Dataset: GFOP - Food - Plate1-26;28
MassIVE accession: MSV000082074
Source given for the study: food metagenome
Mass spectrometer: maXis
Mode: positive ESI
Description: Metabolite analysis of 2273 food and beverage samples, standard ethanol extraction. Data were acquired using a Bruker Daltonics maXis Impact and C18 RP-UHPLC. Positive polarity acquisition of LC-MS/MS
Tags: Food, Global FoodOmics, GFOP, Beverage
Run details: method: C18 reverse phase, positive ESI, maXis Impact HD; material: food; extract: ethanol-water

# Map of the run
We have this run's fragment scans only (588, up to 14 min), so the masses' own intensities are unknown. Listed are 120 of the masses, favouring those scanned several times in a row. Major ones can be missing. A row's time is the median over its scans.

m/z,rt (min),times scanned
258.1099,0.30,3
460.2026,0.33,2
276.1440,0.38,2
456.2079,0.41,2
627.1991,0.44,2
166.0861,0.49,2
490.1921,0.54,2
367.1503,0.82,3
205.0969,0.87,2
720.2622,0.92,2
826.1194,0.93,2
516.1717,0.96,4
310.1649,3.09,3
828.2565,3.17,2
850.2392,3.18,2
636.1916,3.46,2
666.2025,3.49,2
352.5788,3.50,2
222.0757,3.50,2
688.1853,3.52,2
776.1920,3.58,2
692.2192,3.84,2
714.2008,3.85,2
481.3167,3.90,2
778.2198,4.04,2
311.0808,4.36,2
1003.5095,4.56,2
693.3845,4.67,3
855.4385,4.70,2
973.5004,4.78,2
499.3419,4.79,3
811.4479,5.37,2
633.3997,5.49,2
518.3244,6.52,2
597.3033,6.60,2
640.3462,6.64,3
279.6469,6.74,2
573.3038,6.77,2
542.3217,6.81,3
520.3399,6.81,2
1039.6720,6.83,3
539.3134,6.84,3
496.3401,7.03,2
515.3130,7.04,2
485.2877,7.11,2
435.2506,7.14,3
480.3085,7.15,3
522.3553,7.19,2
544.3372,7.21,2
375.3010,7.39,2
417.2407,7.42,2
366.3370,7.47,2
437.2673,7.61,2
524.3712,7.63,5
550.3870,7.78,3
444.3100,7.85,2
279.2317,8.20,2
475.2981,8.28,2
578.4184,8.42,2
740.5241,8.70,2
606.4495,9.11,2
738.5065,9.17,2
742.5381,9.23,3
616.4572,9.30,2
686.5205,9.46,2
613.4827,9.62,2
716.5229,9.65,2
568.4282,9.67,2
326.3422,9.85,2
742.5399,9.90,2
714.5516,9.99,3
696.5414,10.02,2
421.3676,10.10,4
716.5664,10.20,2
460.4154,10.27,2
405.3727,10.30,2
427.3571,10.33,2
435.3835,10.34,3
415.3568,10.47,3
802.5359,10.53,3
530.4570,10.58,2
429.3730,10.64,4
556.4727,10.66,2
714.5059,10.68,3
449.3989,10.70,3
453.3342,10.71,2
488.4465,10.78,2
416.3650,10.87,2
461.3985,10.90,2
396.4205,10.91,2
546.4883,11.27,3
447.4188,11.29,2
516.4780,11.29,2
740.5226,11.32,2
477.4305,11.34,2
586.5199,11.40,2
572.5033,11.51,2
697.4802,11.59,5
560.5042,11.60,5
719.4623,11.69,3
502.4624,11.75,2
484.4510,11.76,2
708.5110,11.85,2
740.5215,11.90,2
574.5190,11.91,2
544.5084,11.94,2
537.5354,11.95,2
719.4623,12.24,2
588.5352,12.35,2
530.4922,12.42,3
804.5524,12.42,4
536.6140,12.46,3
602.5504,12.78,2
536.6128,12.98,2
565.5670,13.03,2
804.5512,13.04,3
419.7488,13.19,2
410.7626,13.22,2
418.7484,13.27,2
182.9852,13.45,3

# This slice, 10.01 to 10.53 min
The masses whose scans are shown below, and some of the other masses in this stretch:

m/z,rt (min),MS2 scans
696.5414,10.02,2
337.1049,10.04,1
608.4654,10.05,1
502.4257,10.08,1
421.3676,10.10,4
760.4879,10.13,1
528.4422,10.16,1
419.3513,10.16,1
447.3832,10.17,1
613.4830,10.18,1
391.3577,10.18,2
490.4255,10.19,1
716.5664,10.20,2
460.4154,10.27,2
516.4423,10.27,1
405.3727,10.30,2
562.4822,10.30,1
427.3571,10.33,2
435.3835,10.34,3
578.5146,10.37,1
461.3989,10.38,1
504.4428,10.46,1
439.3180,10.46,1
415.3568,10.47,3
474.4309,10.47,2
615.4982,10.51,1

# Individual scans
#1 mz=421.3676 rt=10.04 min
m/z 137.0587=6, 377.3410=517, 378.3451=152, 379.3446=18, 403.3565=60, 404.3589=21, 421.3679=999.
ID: Ion formula probably C27H49O3+.
Assigned peaks: 421.3679: C27H49O3+ (precursor) | 403.3565: C27H47O2+ (loss of H2O) | 377.3410: C25H45O2+ (loss of C2H4O)

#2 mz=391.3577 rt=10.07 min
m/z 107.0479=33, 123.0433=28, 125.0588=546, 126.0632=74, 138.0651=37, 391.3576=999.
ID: Ion C26H47O2+, likely [M+H]+ of C26H46O2; structure open.
Assigned peaks: 391.3576: C26H47O2+ (precursor) | 125.0588: C7H9O2+ | 123.0433: C7H7O2+

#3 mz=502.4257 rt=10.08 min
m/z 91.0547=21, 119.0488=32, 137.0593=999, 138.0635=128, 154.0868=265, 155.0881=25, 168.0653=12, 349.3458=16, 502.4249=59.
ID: The ion is C32H56NO3+. Likely class: Phenols.
Assigned peaks: 502.4249: C32H56NO3+ (precursor) | 154.0868: C8H12NO2+ | 137.0593: C8H9O2+

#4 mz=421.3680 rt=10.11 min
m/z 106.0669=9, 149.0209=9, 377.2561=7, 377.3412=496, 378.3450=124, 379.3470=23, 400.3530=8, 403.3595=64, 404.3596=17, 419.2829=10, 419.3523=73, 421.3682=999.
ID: Formula candidates: C27H49O3+ 0.94. The first would be C27H48O3 as [M+H]+. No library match.

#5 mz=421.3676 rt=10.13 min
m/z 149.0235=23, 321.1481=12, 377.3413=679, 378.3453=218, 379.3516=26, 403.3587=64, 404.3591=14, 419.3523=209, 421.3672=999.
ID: Ion formula probably C27H49O3+.
Assigned peaks: 421.3672: C27H49O3+ (precursor) | 377.3413: C25H45O2+ (loss of C2H4O)

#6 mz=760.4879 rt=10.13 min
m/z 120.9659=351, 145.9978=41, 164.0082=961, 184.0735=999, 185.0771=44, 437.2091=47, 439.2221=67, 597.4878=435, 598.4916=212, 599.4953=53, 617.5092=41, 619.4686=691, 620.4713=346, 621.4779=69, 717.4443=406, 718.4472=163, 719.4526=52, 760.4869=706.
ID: The ion is C41H72NNaO8P+. Likely class: Glycerophospholipids.
Assigned peaks: 760.4869: C41H72NNaO8P+ (precursor) | 717.4443: C39H67NaO8P+ (loss of C2H5N) | 619.4686: C39H64NaO4+ (loss of C2H8NO4P) | 617.5092: C37H70NaO5+ (loss of C4H2NO3P) | 597.4878: C39H65O4+ (loss of C2H7NNaO4P) | 437.2091: C23H34O6P+ | 164.0082: C2H8NNaO4P+ | 145.9978: C2H6NNaO3P+

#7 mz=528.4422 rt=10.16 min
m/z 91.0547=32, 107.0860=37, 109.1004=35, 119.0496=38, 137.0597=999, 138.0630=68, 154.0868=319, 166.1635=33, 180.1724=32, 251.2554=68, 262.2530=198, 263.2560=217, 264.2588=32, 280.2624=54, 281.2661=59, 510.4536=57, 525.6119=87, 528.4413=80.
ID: The ion is C34H58NO3+.
Assigned peaks: 528.4413: C34H58NO3+ (precursor) | 280.2624: C18H34NO+ | 262.2530: C18H32N+ | 154.0868: C8H12NO2+ | 137.0597: C8H9O2+

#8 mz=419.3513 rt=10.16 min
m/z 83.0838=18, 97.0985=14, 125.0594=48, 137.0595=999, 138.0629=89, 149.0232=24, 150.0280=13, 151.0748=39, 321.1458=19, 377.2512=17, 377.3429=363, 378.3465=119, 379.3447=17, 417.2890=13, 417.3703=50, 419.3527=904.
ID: Ion formula probably C27H47O3+.
Assigned peaks: 419.3527: C27H47O3+ (precursor) | 137.0595: C8H9O2+ | 125.0594: C7H9O2+
Chance of each structure for C27H46O3 [M+H]+: Cc1cc(O)cc2c1OC(C)(CCCC(C)CCCC(C)CCCC(C)CO)CC2: 0.10 | CCC(CC)c1ccc(OC(CC(C)C)OC2CCC(CC)C(CC)C2)c(OC)c1: 0.07 | 1-(3,4-dihydroxyphenyl)henicosan-4-one, CCCCCCCCCCCCCCCCCC(=O)CCCc1ccc(O)c(O)c1: 0.03 | something else: 0.80

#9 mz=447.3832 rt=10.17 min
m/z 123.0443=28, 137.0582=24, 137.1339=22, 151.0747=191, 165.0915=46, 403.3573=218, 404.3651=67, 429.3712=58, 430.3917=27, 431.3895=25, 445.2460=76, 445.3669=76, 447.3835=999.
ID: The ion is C29H51O3+. Likely class: Prenol lipids.
Assigned peaks: 447.3835: C29H51O3+ (precursor) | 429.3712: C29H49O2+ (loss of H2O) | 404.3651: C27H48O2+• | 403.3573: C27H47O2+ (loss of C2H4O) | 165.0915: C10H13O2+ | 151.0747: C9H11O2+ | 123.0443: C7H7O2+

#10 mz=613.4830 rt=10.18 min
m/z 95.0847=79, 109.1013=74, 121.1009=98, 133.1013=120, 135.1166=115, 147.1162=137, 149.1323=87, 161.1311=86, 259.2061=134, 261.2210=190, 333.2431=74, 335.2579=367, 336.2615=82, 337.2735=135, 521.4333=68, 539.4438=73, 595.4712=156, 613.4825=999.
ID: The ion is C39H65O5+. Likely class: Glycerolipids.
Assigned peaks: 613.4825: C39H65O5+ (precursor) | 595.4712: C39H63O4+ (loss of H2O) | 539.4438: C36H59O3+ (loss of C3H6O2) | 521.4333: C36H57O2+ (loss of C3H8O3) | 337.2735: C21H37O3+ | 335.2579: C21H35O3+ | 333.2431: C21H33O3+ | 261.2210: C18H29O+ | 259.2061: C18H27O+ | 149.1323: C11H17+ | 147.1162: C11H15+ | 135.1166: C10H15+ | 133.1013: C10H13+ | 121.1009: C9H13+ | 109.1013: C8H13+ | 95.0847: C7H11+

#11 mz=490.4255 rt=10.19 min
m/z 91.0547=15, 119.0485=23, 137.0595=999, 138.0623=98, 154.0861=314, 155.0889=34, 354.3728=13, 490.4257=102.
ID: The ion is C31H56NO3+. Likely class: Phenols.
Assigned peaks: 490.4257: C31H56NO3+ (precursor) | 154.0861: C8H12NO2+ | 137.0595: C8H9O2+

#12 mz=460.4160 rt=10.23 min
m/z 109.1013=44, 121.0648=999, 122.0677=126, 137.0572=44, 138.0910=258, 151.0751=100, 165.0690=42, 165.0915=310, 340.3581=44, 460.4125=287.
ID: Likely N-Docosanoyltyramine, CCCCCCCCCCCCCCCCCCCCCC(=O)NCCc1ccc(O)cc1 or a close isomer (C30H53NO2, [M+H]+). Likely class: Phenols.
Assigned peaks: 460.4125: C30H54NO2+ (precursor) | 340.3581: C22H46NO+ (loss of C8H8O) | 165.0915: C10H13O2+ | 151.0751: C9H11O2+ | 138.0910: C8H12NO+ | 121.0648: C8H9O+ | 109.1013: C8H13+
Chance of each structure for C30H53NO2 [M+H]+: N-Docosanoyltyramine, CCCCCCCCCCCCCCCCCCCCCC(=O)NCCc1ccc(O)cc1: 0.48 | something else: 0.52

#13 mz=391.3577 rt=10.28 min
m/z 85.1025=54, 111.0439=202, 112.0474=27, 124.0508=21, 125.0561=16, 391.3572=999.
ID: Ion formula probably C26H47O2+. This scan alone may not settle the call.
Assigned peaks: 391.3572: C26H47O2+ (precursor) | 124.0508: C7H8O2+• | 111.0439: C6H7O2+
Chance of each structure for C26H46O2 [M+H]+: 4-icosoxyphenol, CCCCCCCCCCCCCCCCCCCCOc1ccc(O)cc1: 0.18 | 3-icosoxyphenol, CCCCCCCCCCCCCCCCCCCCOc1cccc(O)c1: 0.11 | 1,4-Bis(decyloxy)benzene, CCCCCCCCCCOc1ccc(OCCCCCCCCCC)cc1: 0.05 | 1,2-bis(3,7-dimethyloctoxy)benzene, CC(C)CCCC(C)CCOc1ccccc1OCCC(C)CCCC(C)C: 0.04 | something else: 0.62

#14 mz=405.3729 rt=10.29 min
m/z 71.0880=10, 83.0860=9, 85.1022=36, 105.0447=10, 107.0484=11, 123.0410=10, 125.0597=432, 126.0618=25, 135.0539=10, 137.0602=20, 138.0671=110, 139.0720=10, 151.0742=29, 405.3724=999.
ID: Ion C27H49O2+, likely [M+H]+ of C27H48O2; structure open.
Assigned peaks: 405.3724: C27H49O2+ (precursor) | 151.0742: C9H11O2+ | 138.0671: C8H10O2+• | 137.0602: C8H9O2+ | 125.0597: C7H9O2+
Chance of each structure for C27H48O2 [M+H]+: 4-methyl-5-(3,7,11,15-tetramethylhexadecyl)benzene-1,2-diol, Cc1cc(O)c(O)cc1CCC(C)CCCC(C)CCCC(C)CCCC(C)C: 0.08 | CCCCCCCCCCCCCCCCCCCCc1cc(O)cc(OC)c1 (in silico): 0.07 | 5-icosyl-2-methylbenzene-1,3-diol, CCCCCCCCCCCCCCCCCCCCc1cc(O)c(C)c(O)c1: 0.04 | something else: 0.81

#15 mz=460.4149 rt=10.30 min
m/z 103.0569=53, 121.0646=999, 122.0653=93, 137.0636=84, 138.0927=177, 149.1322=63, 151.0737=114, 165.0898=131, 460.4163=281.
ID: Fragments with one fitting formula: 149.1322 C11H17+, 121.0646 C8H9O+. Formula candidates: C30H54NO2+ 0.36. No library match.

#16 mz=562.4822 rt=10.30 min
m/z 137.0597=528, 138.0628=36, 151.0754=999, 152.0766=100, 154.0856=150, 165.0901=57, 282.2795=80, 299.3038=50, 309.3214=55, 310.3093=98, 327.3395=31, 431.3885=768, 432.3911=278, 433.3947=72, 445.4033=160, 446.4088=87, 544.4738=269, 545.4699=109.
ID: The ion is C35H64NO4+.
Assigned peaks: 544.4738: C35H62NO3+ (loss of H2O) | 445.4033: C30H53O2+ (loss of C5H11NO2) | 431.3885: C29H51O2+ (loss of C6H13NO2) | 310.3093: C20H40NO+ | 282.2795: C18H36NO+ | 165.0901: C10H13O2+ | 154.0856: C8H12NO2+ | 151.0754: C9H11O2+ | 137.0597: C8H9O2+

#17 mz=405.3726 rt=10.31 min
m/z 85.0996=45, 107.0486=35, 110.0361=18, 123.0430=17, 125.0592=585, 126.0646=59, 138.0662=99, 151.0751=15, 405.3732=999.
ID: Ion C27H49O2+, likely [M+H]+ of C27H48O2; structure open.
Assigned peaks: 405.3732: C27H49O2+ (precursor) | 125.0592: C7H9O2+ | 107.0486: C7H7O+
Chance of each structure for C27H48O2 [M+H]+: 4-methyl-5-(3,7,11,15-tetramethylhexadecyl)benzene-1,2-diol, Cc1cc(O)c(O)cc1CCC(C)CCCC(C)CCCC(C)CCCC(C)C: 0.08 | CCCCCCCCCCCCCCCCCCCCc1cc(O)cc(OC)c1 (in silico): 0.07 | 5-icosyl-2-methylbenzene-1,3-diol, CCCCCCCCCCCCCCCCCCCCc1cc(O)c(C)c(O)c1: 0.04 | something else: 0.81

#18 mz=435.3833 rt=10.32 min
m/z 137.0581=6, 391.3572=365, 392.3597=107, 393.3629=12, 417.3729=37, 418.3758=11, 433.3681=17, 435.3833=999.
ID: Ion formula probably C28H51O3+.
Assigned peaks: 435.3833: C28H51O3+ (precursor) | 417.3729: C28H49O2+ (loss of H2O) | 391.3572: C26H47O2+ (loss of C2H4O)

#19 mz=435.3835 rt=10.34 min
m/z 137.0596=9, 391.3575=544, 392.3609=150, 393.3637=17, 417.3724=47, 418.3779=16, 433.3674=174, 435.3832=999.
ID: Ion formula probably C28H51O3+.
Assigned peaks: 435.3832: C28H51O3+ (precursor) | 417.3724: C28H49O2+ (loss of H2O) | 391.3575: C26H47O2+ (loss of C2H4O)

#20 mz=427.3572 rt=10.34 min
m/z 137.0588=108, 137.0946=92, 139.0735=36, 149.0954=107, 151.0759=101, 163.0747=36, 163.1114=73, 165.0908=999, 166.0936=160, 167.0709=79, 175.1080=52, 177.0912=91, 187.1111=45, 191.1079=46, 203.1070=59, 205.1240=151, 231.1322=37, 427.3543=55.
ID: The ion is C29H47O2+. Likely class: Prenol lipids.
Assigned peaks: 427.3543: C29H47O2+ (precursor) | 203.1070: C13H15O2+ | 187.1111: C13H15O+ | 177.0912: C11H13O2+ | 165.0908: C10H13O2+ | 163.1114: C11H15O+ | 151.0759: C9H11O2+ | 149.0954: C10H13O+ | 137.0588: C8H9O2+
Chance of each structure for C29H46O2 [M+H]+: CC(C)=CCCC(C)=CCCC(C)CCCC1(C)CCc2c(C)c(O)c(C)c(C)c2O1: 0.48 | something else: 0.52

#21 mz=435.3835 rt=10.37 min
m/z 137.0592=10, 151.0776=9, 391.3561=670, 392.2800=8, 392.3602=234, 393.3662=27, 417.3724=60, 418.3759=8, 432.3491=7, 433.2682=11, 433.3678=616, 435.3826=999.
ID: Ion formula probably C28H51O3+.

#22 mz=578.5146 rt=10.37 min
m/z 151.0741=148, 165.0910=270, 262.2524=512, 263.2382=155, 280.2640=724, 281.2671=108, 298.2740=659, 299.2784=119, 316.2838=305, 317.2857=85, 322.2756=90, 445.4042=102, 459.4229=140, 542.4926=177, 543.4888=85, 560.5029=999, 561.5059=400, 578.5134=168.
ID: The ion is C36H68NO4+.
Assigned peaks: 578.5134: C36H68NO4+ (precursor) | 560.5029: C36H66NO3+ (loss of H2O) | 542.4926: C36H64NO2+ (loss of 2 H2O) | 445.4042: C30H53O2+ (loss of C6H15NO2) | 316.2838: C18H38NO3+ | 298.2740: C18H36NO2+ | 280.2640: C18H34NO+ | 262.2524: C18H32N+ | 165.0910: C10H13O2+

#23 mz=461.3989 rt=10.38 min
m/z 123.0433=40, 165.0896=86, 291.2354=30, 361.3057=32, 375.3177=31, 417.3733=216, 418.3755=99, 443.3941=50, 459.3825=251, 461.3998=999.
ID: Ion formula probably C30H53O3+.

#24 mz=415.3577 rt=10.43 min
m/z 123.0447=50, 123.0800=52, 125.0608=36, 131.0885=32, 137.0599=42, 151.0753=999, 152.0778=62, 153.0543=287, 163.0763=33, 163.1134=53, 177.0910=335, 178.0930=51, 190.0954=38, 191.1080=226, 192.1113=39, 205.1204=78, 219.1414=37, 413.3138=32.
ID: The ion is C28H47O2+. This scan alone may not settle the call.
Assigned peaks: 177.0910: C11H13O2+ | 151.0753: C9H11O2+ | 137.0599: C8H9O2+ | 123.0800: C8H11O+ | 123.0447: C7H7O2+
Chance of each structure for C28H46O2 [M+H]+: CC(C)=CCCC(C)CCCC(C)CCCC1(C)CCc2cc(O)c(C)c(C)c2O1: 0.14 | CC(C)=CCCC(C)CCCC(C)CCCC1(C)CCc2c(C)c(O)cc(C)c2O1: 0.06 | something else: 0.80

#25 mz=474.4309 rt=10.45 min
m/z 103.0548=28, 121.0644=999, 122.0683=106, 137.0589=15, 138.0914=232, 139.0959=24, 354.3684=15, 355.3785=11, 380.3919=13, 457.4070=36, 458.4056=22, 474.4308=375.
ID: Ion C31H56NO2+, likely [M+H]+ of C31H55NO2; structure open. Likely class: Phenols.
Assigned peaks: 474.4308: C31H56NO2+ (precursor) | 138.0914: C8H12NO+ | 121.0644: C8H9O+
Chance of each structure for C31H55NO2 [M+H]+: CCCCCCCCCCCCCCCCCCCCCCC(=O)NCCc1ccc(O)cc1 (in silico): 0.12 | something else: 0.88

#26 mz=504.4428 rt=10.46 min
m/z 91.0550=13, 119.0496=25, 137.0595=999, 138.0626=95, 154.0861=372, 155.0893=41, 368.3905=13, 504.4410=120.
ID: The ion is C32H58NO3+. Likely class: Phenols.
Assigned peaks: 504.4410: C32H58NO3+ (precursor) | 154.0861: C8H12NO2+ | 137.0595: C8H9O2+

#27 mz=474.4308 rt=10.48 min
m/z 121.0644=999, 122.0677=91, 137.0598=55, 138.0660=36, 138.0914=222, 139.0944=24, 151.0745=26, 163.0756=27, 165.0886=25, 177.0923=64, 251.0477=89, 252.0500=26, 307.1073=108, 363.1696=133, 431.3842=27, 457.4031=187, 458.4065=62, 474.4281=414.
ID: Tentatively CCCCCCCCCCCCCCCCCCCCCCC(=O)NCCc1ccc(O)cc1 or a related isomer (C31H55NO2, [M+H]+). The candidate was generated in silico. Likely class: Phenols.
Assigned peaks: 474.4281: C31H56NO2+ (precursor) | 457.4031: C31H53O2+ (loss of NH3) | 138.0914: C8H12NO+ | 137.0598: C8H9O2+ | 121.0644: C8H9O+

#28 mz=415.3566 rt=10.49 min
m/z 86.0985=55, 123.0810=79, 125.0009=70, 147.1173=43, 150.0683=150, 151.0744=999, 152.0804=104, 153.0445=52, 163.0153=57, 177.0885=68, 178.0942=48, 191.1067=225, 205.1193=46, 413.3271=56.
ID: The ion is C28H47O2+. This scan alone may not settle the call.
Assigned peaks: 191.1067: C12H15O2+ | 151.0744: C9H11O2+ | 150.0683: C9H10O2+• | 147.1173: C11H15+ | 123.0810: C8H11O+
Chance of each structure for C28H46O2 [M+H]+: CC(C)=CCCC(C)CCCC(C)CCCC1(C)CCc2cc(O)c(C)c(C)c2O1: 0.14 | CC(C)=CCCC(C)CCCC(C)CCCC1(C)CCc2c(C)c(O)cc(C)c2O1: 0.06 | something else: 0.80

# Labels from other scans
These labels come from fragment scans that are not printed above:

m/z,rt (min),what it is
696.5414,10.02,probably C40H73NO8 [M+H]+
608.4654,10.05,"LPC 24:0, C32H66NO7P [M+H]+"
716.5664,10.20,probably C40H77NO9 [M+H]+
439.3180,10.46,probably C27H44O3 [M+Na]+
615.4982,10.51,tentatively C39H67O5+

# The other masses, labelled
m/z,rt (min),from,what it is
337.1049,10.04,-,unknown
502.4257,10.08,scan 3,C32H56NO3+
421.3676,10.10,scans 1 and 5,tentatively C27H49O3+
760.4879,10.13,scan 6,C41H72NNaO8P+
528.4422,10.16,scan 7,C34H58NO3+
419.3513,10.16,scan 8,tentatively C27H47O3+
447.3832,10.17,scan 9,C29H51O3+
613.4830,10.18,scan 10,C39H65O5+
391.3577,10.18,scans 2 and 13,probably C26H46O2 [M+H]+
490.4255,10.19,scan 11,C31H56NO3+
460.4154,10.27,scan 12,"likely N-Docosanoyltyramine or an isomer, C30H53NO2 [M+H]+"
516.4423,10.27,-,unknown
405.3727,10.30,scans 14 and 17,probably C27H48O2 [M+H]+
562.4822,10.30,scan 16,C35H64NO4+
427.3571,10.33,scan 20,C29H47O2+
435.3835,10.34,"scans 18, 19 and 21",tentatively C28H51O3+
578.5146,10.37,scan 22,C36H68NO4+
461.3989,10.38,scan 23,tentatively C30H53O3+
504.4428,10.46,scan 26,C32H58NO3+
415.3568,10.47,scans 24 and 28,probably C28H47O2+
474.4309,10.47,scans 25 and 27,"tentatively CCCCCCCCCCCCCCCCCCCCCCC(=O)NCCc1ccc(O)cc1 or an isomer, C31H55NO2 [M+H]+"